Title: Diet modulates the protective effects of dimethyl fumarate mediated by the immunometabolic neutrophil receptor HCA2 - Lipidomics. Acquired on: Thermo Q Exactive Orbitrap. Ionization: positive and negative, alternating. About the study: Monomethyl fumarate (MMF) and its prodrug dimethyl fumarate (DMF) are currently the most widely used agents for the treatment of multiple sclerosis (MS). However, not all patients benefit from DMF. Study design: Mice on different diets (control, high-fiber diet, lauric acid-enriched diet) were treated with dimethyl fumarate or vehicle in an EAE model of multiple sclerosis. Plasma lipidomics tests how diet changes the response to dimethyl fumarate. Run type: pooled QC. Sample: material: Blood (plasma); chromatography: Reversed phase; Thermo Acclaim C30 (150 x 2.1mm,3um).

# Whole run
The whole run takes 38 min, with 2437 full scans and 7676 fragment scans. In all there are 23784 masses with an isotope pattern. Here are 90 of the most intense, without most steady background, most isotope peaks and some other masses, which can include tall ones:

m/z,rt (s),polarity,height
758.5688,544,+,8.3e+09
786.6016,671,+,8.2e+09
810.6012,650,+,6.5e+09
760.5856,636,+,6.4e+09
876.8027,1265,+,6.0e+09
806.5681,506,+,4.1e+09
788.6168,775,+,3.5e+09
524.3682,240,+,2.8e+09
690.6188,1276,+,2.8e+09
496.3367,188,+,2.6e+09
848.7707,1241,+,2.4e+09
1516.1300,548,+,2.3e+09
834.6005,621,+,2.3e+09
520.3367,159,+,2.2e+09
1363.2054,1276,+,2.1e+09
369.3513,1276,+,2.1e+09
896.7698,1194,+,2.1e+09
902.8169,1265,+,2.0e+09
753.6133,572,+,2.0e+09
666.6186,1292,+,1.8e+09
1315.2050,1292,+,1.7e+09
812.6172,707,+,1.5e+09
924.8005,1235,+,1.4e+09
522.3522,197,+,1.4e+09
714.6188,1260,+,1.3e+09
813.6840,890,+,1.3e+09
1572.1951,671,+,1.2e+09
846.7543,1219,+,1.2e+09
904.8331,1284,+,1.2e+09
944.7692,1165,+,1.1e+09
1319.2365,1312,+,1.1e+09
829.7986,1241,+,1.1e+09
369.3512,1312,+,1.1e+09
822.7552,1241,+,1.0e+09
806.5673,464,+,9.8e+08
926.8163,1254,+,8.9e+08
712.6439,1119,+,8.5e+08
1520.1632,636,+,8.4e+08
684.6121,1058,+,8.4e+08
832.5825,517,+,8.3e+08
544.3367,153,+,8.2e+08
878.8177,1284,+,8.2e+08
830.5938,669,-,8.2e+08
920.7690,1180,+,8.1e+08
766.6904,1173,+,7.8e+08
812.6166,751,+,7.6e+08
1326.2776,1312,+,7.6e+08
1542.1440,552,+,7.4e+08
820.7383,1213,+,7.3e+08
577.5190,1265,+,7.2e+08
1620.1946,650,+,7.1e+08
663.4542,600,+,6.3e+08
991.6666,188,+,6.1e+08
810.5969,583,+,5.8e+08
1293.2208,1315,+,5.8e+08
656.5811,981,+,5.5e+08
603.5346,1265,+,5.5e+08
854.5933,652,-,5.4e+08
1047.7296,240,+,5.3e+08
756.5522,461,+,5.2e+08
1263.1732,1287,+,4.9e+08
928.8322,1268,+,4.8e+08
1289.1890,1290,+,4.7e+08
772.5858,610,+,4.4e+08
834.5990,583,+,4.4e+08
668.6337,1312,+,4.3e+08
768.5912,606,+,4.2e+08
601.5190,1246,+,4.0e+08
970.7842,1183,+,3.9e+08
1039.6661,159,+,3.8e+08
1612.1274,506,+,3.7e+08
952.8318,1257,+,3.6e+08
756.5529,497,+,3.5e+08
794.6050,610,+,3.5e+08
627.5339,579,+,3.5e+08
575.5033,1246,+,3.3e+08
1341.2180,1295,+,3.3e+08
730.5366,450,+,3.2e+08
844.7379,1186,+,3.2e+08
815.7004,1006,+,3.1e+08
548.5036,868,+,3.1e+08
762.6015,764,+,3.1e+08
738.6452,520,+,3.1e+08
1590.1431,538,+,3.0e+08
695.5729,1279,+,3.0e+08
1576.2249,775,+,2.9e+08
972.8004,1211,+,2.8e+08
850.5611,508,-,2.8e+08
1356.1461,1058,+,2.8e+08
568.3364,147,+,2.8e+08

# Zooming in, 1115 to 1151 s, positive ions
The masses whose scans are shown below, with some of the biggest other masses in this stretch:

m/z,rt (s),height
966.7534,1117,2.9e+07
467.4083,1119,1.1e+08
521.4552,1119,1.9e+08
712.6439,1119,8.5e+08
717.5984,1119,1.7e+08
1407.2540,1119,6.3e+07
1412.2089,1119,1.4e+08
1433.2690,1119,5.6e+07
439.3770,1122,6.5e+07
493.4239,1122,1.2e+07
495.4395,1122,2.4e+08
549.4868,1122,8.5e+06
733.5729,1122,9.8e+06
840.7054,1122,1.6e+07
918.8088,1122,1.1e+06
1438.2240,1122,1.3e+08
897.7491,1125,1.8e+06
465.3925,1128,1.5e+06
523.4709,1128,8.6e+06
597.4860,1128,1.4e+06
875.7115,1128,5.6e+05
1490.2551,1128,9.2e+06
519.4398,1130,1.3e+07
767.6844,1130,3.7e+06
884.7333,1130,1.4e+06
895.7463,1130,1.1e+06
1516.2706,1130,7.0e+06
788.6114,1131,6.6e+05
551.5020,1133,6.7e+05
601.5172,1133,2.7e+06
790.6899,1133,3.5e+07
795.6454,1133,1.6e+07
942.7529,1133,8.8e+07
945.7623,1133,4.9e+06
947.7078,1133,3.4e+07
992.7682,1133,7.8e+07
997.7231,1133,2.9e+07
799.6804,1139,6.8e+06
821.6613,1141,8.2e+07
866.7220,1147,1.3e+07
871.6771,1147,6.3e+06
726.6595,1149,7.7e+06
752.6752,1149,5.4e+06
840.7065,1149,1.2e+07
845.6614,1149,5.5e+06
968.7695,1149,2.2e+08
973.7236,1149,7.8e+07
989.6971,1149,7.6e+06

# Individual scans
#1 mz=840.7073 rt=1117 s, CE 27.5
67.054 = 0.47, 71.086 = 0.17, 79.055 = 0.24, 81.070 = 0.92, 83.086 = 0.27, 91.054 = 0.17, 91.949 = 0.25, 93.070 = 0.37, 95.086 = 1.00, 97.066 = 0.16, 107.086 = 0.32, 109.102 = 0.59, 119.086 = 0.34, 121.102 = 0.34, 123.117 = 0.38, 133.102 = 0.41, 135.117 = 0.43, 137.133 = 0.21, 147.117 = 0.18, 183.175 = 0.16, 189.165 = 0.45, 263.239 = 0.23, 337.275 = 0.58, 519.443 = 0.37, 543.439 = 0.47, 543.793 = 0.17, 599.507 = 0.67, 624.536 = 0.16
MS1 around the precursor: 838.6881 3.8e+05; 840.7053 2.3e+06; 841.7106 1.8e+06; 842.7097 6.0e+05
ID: Lipid: TG 50:6 (C53H90O6, [M+NH4]+). Only the total of carbons and double bonds is known.
Peaks:
67.054 = C5H7+
71.086 = C5H11+
79.055 = C6H7+
81.070 = C6H9+
83.086 = C6H11+
91.054 = C7H7+
93.070 = C7H9+
95.086 = C7H11+
97.066 = C6H9O+
107.086 = C8H11+
109.102 = C8H13+
119.086 = C9H11+
121.102 = C9H13+
123.117 = C9H15+
133.102 = C10H13+
135.117 = C10H15+
137.133 = C10H17+
147.117 = C11H15+
183.175 = C12H23O+
189.165 = C14H21+
263.239 = C18H31O+
337.275 = C21H37O3+
519.443 = C33H59O4+
543.439 = C35H59O4+
599.507 = C39H67O4+
624.536 = C41H70NO3+

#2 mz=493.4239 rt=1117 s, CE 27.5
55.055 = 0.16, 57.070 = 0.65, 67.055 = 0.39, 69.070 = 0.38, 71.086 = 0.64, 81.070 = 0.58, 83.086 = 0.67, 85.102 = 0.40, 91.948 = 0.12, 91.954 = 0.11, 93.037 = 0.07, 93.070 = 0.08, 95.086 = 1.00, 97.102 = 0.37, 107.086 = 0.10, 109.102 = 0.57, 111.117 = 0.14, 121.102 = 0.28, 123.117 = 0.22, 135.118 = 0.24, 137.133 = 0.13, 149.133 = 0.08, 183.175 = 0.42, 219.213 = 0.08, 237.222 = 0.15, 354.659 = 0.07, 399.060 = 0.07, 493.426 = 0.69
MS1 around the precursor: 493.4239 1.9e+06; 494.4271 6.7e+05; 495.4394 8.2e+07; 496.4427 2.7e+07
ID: Ion formula probably C31H57O4+.
Peaks:
55.055 = C4H7+
57.070 = C4H9+
67.055 = C5H7+
69.070 = C5H9+
71.086 = C5H11+
81.070 = C6H9+
83.086 = C6H11+
85.102 = C6H13+
93.070 = C7H9+
95.086 = C7H11+
97.102 = C7H13+
107.086 = C8H11+
109.102 = C8H13+
111.117 = C8H15+
121.102 = C9H13+
123.117 = C9H15+
135.118 = C10H15+
137.133 = C10H17+
149.133 = C11H17+
183.175 = C12H23O+
219.213 = C16H27+
237.222 = C16H29O+
493.426 = C31H57O4+ precursor

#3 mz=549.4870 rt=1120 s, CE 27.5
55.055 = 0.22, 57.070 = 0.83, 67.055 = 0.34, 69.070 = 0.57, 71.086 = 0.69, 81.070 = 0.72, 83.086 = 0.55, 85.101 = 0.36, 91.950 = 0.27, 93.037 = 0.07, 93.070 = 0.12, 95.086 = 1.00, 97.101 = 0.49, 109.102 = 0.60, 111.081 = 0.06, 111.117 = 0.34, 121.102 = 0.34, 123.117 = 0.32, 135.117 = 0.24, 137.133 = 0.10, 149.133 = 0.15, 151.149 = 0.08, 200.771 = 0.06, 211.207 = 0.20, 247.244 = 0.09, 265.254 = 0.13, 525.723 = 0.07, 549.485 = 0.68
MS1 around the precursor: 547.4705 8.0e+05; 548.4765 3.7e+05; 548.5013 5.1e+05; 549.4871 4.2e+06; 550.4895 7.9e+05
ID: Likely formula C35H66O5 ([M+H-H2O]+, ion C35H65O4+). Estimated probability 0.95. Class: Glycerolipids.
Peaks:
55.055 = C4H7+
57.070 = C4H9+
67.055 = C5H7+
69.070 = C5H9+
71.086 = C5H11+
81.070 = C6H9+
83.086 = C6H11+
85.101 = C6H13+
93.070 = C7H9+
95.086 = C7H11+
97.101 = C7H13+
109.102 = C8H13+
111.081 = C7H11O+
111.117 = C8H15+
121.102 = C9H13+
123.117 = C9H15+
135.117 = C10H15+
137.133 = C10H17+
149.133 = C11H17+
151.149 = C11H19+
211.207 = C14H27O+
247.244 = C18H31+
265.254 = C18H33O+
549.485 = C35H65O4+ precursor

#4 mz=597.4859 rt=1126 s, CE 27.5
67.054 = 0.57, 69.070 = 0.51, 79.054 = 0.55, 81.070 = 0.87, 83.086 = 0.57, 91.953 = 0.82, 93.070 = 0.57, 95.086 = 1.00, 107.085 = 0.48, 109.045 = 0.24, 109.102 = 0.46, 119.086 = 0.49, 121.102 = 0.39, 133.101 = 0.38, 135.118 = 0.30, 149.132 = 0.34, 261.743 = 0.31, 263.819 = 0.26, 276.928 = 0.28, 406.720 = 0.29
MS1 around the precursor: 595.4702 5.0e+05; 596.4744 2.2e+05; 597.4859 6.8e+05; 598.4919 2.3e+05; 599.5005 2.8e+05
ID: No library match. Formula: undetermined. Low-mass fragments fit 135.118 C10H15+, 121.102 C9H13+, 119.086 C9H11+, 109.102 C8H13+, 95.086 C7H11+, 93.070 C7H9+, 83.086 C6H11+, 81.070 C6H9+, 79.054 C6H7+, 69.070 C5H9+, 67.054 C5H7+.

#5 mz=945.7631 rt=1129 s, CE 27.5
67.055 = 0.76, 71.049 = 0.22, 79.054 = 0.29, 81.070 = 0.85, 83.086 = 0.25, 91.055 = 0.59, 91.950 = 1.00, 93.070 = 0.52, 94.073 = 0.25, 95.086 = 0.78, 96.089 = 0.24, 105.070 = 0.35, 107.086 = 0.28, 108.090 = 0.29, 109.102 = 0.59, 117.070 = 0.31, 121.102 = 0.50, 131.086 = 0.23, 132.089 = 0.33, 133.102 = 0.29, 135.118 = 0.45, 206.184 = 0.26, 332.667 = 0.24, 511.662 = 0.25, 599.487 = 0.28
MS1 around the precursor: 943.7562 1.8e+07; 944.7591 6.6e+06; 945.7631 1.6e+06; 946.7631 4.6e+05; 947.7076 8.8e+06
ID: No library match. Formula: undetermined. Low-mass fragments fit 135.118 C10H15+, 133.102 C10H13+, 131.086 C10H11+, 121.102 C9H13+, 117.070 C9H9+, 109.102 C8H13+, 107.086 C8H11+, 105.070 C8H9+, 95.086 C7H11+, 93.070 C7H9+, 91.055 C7H7+, 83.086 C6H11+, 81.070 C6H9+, 79.054 C6H7+, 67.055 C5H7+. Commonly read as 91.055 (benzyl or tropylium), though other structures fit.

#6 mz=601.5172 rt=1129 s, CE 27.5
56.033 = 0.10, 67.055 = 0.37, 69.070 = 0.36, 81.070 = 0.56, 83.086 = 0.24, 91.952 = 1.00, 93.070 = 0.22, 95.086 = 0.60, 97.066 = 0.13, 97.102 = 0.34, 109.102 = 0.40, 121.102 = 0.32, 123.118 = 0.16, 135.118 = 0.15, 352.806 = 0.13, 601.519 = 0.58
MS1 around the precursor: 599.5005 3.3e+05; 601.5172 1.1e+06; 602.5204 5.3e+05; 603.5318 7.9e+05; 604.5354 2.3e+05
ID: Ion formula probably C39H69O4+. This spectrum alone may not be enough to confirm it. Estimated probability 0.51.
Peaks:
67.055 = C5H7+
69.070 = C5H9+
81.070 = C6H9+
83.086 = C6H11+
93.070 = C7H9+
95.086 = C7H11+
97.066 = C6H9O+
97.102 = C7H13+
109.102 = C8H13+
121.102 = C9H13+
123.118 = C9H15+
135.118 = C10H15+
601.519 = C39H69O4+ precursor

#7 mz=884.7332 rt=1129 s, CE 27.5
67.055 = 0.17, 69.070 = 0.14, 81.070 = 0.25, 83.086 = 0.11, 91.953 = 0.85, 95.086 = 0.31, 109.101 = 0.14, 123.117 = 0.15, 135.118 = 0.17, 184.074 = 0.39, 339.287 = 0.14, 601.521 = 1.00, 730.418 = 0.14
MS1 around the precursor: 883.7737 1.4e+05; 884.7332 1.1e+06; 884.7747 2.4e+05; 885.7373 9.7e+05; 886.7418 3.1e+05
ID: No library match. Formula: undetermined. Low-mass fragments fit 135.118 C10H15+, 109.101 C8H13+, 95.086 C7H11+, 83.086 C6H11+, 81.070 C6H9+, 69.070 C5H9+, 67.055 C5H7+.

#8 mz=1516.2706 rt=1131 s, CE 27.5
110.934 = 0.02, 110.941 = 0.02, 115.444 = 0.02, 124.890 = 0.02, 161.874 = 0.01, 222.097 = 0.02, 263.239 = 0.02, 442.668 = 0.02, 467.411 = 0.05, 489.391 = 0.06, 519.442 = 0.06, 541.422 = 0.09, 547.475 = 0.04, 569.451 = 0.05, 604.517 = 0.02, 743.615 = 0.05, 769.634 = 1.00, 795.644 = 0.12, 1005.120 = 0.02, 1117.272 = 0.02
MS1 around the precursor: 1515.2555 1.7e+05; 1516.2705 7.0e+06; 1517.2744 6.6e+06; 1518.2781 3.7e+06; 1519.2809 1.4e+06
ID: Composition C94H172NaO12+; not identified further. Another ion of the same compound would help confirm this. Much of the strong signal is not assigned to this ion.

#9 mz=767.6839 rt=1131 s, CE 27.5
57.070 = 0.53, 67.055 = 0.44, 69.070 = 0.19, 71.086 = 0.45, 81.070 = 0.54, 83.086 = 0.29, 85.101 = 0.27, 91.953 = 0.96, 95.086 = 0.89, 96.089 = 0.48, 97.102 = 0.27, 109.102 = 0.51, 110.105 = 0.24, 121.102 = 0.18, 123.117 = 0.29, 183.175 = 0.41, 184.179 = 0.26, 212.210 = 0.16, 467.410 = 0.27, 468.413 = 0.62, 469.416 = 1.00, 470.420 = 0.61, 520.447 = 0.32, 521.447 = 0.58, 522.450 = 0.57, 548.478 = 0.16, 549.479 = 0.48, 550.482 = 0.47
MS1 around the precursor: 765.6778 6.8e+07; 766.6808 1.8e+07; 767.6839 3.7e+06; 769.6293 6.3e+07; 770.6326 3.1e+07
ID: Ion formula probably C46H91N2O6+. Another ion of the same compound would help confirm this. Estimated probability 0.51.
Peaks:
57.070 = C4H9+
67.055 = C5H7+
69.070 = C5H9+
71.086 = C5H11+
81.070 = C6H9+
83.086 = C6H11+
85.101 = C6H13+
95.086 = C7H11+
97.102 = C7H13+
109.102 = C8H13+
121.102 = C9H13+
123.117 = C9H15+
183.175 = C12H23O+
467.410 = C29H55O4+
470.420 = C28H56NO4+
522.450 = C32H60NO4+
550.482 = C34H64NO4+

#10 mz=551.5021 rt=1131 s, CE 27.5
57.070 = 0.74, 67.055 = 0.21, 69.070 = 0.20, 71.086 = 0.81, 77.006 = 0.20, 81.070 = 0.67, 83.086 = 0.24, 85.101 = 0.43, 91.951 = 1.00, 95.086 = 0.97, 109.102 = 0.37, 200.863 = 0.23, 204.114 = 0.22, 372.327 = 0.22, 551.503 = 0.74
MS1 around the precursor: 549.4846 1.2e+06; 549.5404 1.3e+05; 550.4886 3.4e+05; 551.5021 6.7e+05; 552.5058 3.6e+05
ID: Composition C35H67O4+; not identified further. Estimated probability 1.00. Class: Glycerolipids.
Peaks:
57.070 = C4H9+
67.055 = C5H7+
69.070 = C5H9+
71.086 = C5H11+
81.070 = C6H9+
83.086 = C6H11+
85.101 = C6H13+
95.086 = C7H11+
109.102 = C8H13+
551.503 = C35H67O4+ precursor

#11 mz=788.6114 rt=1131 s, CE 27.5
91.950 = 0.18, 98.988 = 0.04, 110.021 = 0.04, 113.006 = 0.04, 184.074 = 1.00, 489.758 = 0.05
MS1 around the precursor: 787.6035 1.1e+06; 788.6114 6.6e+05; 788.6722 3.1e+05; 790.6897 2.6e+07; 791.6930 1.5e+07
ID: phosphatidylcholine; PC 36:1; C44H86NO8P; [M+H]+.
Peaks:
184.074 = C5H15NO4P+

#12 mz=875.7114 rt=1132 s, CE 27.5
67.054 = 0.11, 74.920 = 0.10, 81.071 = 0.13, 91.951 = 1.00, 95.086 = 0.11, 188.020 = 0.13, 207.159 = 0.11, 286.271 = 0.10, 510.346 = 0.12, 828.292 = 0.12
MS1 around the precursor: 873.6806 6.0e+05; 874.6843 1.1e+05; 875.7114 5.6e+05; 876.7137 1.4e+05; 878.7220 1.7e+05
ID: Composition C57H95O6+; not identified further. Another ion of the same compound would help confirm this. Much of the strong signal is not assigned to this ion.

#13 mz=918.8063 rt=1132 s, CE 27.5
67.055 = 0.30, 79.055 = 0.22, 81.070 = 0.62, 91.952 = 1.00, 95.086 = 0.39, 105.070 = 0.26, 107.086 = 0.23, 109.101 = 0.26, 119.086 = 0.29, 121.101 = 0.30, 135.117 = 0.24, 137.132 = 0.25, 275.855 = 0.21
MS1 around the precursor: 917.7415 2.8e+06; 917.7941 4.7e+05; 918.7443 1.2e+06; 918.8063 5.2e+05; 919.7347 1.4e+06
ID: Ion formula probably C57H106NO7+. What was isolated is the M+2 isotope of that ion. Estimated probability 0.65. The spectrum may be mixed.

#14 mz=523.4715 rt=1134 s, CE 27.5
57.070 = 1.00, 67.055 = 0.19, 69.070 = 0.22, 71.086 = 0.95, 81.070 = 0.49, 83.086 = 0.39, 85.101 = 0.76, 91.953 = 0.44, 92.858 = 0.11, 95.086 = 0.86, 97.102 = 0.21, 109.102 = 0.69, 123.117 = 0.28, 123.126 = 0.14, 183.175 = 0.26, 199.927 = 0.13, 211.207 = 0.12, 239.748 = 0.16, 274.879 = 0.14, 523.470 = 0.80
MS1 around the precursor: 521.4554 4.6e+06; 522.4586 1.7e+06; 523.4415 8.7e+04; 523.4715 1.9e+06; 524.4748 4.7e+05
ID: Likely formula C33H64O5 ([M+H-H2O]+, ion C33H63O4+). Estimated probability 0.92. Class: Glycerolipids.
Peaks:
57.070 = C4H9+
67.055 = C5H7+
69.070 = C5H9+
71.086 = C5H11+
81.070 = C6H9+
83.086 = C6H11+
85.101 = C6H13+
95.086 = C7H11+
97.102 = C7H13+
109.102 = C8H13+
123.117 = C9H15+
183.175 = C12H23O+
211.207 = C14H27O+
523.470 = C33H63O4+ precursor

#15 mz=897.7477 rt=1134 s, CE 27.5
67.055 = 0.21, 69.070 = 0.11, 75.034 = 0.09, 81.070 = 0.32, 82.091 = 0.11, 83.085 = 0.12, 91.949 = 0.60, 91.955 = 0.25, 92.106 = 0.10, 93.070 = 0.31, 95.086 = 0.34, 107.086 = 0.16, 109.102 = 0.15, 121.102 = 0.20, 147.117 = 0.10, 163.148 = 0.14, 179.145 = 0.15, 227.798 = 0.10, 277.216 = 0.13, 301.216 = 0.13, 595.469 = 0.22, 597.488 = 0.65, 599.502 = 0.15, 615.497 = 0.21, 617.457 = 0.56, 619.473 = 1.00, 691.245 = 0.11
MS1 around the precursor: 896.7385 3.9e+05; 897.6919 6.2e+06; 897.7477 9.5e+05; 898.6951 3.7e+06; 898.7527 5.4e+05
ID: Composition C55H102NaO7+; not identified further. Estimated probability 0.92. The spectrum may be mixed.
Peaks:
67.055 = C5H7+
69.070 = C5H9+
81.070 = C6H9+
83.085 = C6H11+
93.070 = C7H9+
95.086 = C7H11+
107.086 = C8H11+
109.102 = C8H13+
121.102 = C9H13+
147.117 = C11H15+
163.148 = C12H19+
179.145 = C12H19O+
595.469 = C37H64NaO4+
597.488 = C37H66NaO4+

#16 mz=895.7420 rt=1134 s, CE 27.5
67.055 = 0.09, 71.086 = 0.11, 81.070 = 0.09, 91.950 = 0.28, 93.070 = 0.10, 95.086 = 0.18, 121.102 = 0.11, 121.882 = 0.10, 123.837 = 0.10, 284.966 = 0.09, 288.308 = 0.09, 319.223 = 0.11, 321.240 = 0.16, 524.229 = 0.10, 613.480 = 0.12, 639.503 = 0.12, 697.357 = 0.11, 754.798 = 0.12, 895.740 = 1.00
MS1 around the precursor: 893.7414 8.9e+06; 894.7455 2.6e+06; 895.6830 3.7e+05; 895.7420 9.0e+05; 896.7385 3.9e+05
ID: Composition C55H100NaO7+; not identified further. Estimated probability 0.91. Class: Glycerolipids. This scan alone may not settle the call.
Peaks:
67.055 = C5H7+
71.086 = C5H11+
81.070 = C6H9+
93.070 = C7H9+
95.086 = C7H11+
121.102 = C9H13+
319.223 = C18H32NaO3+
321.240 = C18H34NaO3+
639.503 = C39H68NaO5+
895.740 = C55H100NaO7+ precursor

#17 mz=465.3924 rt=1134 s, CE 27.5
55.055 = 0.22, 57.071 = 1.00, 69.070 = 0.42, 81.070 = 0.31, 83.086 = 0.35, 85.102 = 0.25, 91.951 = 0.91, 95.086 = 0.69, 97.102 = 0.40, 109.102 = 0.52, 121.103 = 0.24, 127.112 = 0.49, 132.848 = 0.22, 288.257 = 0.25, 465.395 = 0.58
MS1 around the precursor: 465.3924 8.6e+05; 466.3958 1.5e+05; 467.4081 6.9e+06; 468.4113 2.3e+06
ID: Likely formula C29H54O5 ([M+H-H2O]+, ion C29H53O4+). Estimated probability 0.89. Class: Glycerolipids. This scan alone may not settle the call.
Peaks:
55.055 = C4H7+
57.071 = C4H9+
69.070 = C5H9+
81.070 = C6H9+
83.086 = C6H11+
85.102 = C6H13+
95.086 = C7H11+
97.102 = C7H13+
109.102 = C8H13+
121.103 = C9H13+
127.112 = C8H15O+
465.395 = C29H53O4+ precursor

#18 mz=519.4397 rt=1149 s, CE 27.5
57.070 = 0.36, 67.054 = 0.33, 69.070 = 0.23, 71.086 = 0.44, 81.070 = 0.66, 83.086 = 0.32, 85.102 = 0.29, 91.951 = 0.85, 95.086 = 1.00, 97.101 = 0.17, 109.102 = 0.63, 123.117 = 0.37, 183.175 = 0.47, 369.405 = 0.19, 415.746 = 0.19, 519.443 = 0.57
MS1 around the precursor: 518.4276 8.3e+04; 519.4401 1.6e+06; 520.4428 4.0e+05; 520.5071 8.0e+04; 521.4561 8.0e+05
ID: Ion formula probably C33H59O4+.
Peaks:
57.070 = C4H9+
67.054 = C5H7+
69.070 = C5H9+
71.086 = C5H11+
81.070 = C6H9+
83.086 = C6H11+
85.102 = C6H13+
95.086 = C7H11+
97.101 = C7H13+
109.102 = C8H13+
123.117 = C9H15+
183.175 = C12H23O+
519.443 = C33H59O4+ precursor

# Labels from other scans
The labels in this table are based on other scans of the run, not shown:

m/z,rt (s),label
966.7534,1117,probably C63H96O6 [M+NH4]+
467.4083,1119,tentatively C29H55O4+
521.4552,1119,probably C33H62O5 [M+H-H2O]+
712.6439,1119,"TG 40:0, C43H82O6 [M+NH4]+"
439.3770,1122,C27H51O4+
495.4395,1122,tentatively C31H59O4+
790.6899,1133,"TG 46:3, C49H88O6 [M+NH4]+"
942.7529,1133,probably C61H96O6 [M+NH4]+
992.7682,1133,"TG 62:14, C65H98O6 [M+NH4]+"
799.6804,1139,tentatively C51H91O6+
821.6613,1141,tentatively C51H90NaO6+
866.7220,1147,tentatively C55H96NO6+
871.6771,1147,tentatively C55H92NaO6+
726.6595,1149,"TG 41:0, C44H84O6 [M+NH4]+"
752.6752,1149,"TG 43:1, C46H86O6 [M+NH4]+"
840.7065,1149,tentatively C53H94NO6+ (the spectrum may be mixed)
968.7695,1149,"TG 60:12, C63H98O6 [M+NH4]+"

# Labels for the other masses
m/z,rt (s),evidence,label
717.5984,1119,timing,probably [M+Na]+ of the molecule that gives 712.6439 (TG 40:0)
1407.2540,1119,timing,probably [2M+NH4]+ of the molecule that gives 712.6439 (TG 40:0)
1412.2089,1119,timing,probably [2M+Na]+ of the molecule that gives 712.6439 (TG 40:0)
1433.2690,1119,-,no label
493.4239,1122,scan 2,tentatively C31H57O4+
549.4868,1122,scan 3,probably C35H66O5 [M+H-H2O]+
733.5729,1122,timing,probably [M+K]+ of the molecule that gives 712.6439 (TG 40:0)
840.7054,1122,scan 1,"TG 50:6, C53H90O6 [M+NH4]+"
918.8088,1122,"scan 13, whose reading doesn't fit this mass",no label
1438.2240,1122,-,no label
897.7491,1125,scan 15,C55H102NaO7+ (the spectrum may be mixed)
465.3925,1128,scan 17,probably C29H54O5 [M+H-H2O]+
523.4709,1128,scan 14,probably C33H64O5 [M+H-H2O]+
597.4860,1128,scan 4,no label
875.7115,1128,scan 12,probably C57H95O6+ (the spectrum may be mixed)
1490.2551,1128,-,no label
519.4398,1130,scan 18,tentatively C33H59O4+
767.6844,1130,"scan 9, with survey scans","probably an isotope peak of 764.6746, and not the ion that its scan alone suggests"
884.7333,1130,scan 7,no label
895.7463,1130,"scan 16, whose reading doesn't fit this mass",no label
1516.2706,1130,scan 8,probably C94H172NaO12+ (the spectrum may be mixed)
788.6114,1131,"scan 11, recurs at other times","PC 36:1, C44H86NO8P [M+H]+ (perhaps background, or a peak's tail)"
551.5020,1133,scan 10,C35H67O4+
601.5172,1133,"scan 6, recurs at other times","tentatively C39H69O4+ (perhaps background, or a peak's tail)"
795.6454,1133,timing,probably [M+Na]+ of the molecule that gives 790.6899 (TG 46:3)
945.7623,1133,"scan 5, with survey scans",probably an isotope peak of 942.7529
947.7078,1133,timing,probably [M+Na]+ of the molecule that gives 942.7529 (C61H96O6)
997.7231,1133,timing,probably [M+Na]+ of the molecule that gives 992.7682 (TG 62:14)
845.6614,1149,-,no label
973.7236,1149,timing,probably [M+Na]+ of the molecule that gives 968.7695 (TG 60:12)
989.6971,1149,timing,probably [M+K]+ of the molecule that gives 968.7695 (TG 60:12)

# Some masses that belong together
- At 1119 s, 5 masses probably come from one molecule, TG 40:0 (C43H82O6): 712.6439 [M+NH4]+, 717.5984 [M+Na]+, 733.5729 [M+K]+, 1412.2089 [2M+Na]+ and 1407.2540 [2M+NH4]+.
- At 1133 s, 2 masses probably come from one molecule, TG 62:14 (C65H98O6): 992.7682 [M+NH4]+ and 997.7231 [M+Na]+.
- At 1133 s, 2 masses probably come from one molecule, TG 46:3 (C49H88O6): 790.6899 [M+NH4]+ and 795.6454 [M+Na]+.
- At 1133 s, 2 masses probably come from one molecule, C61H96O6: 942.7529 [M+NH4]+ and 947.7078 [M+Na]+.
- At 1149 s, 3 masses probably come from one molecule, TG 60:12 (C63H98O6): 968.7695 [M+NH4]+, 973.7236 [M+Na]+ and 989.6971 [M+K]+.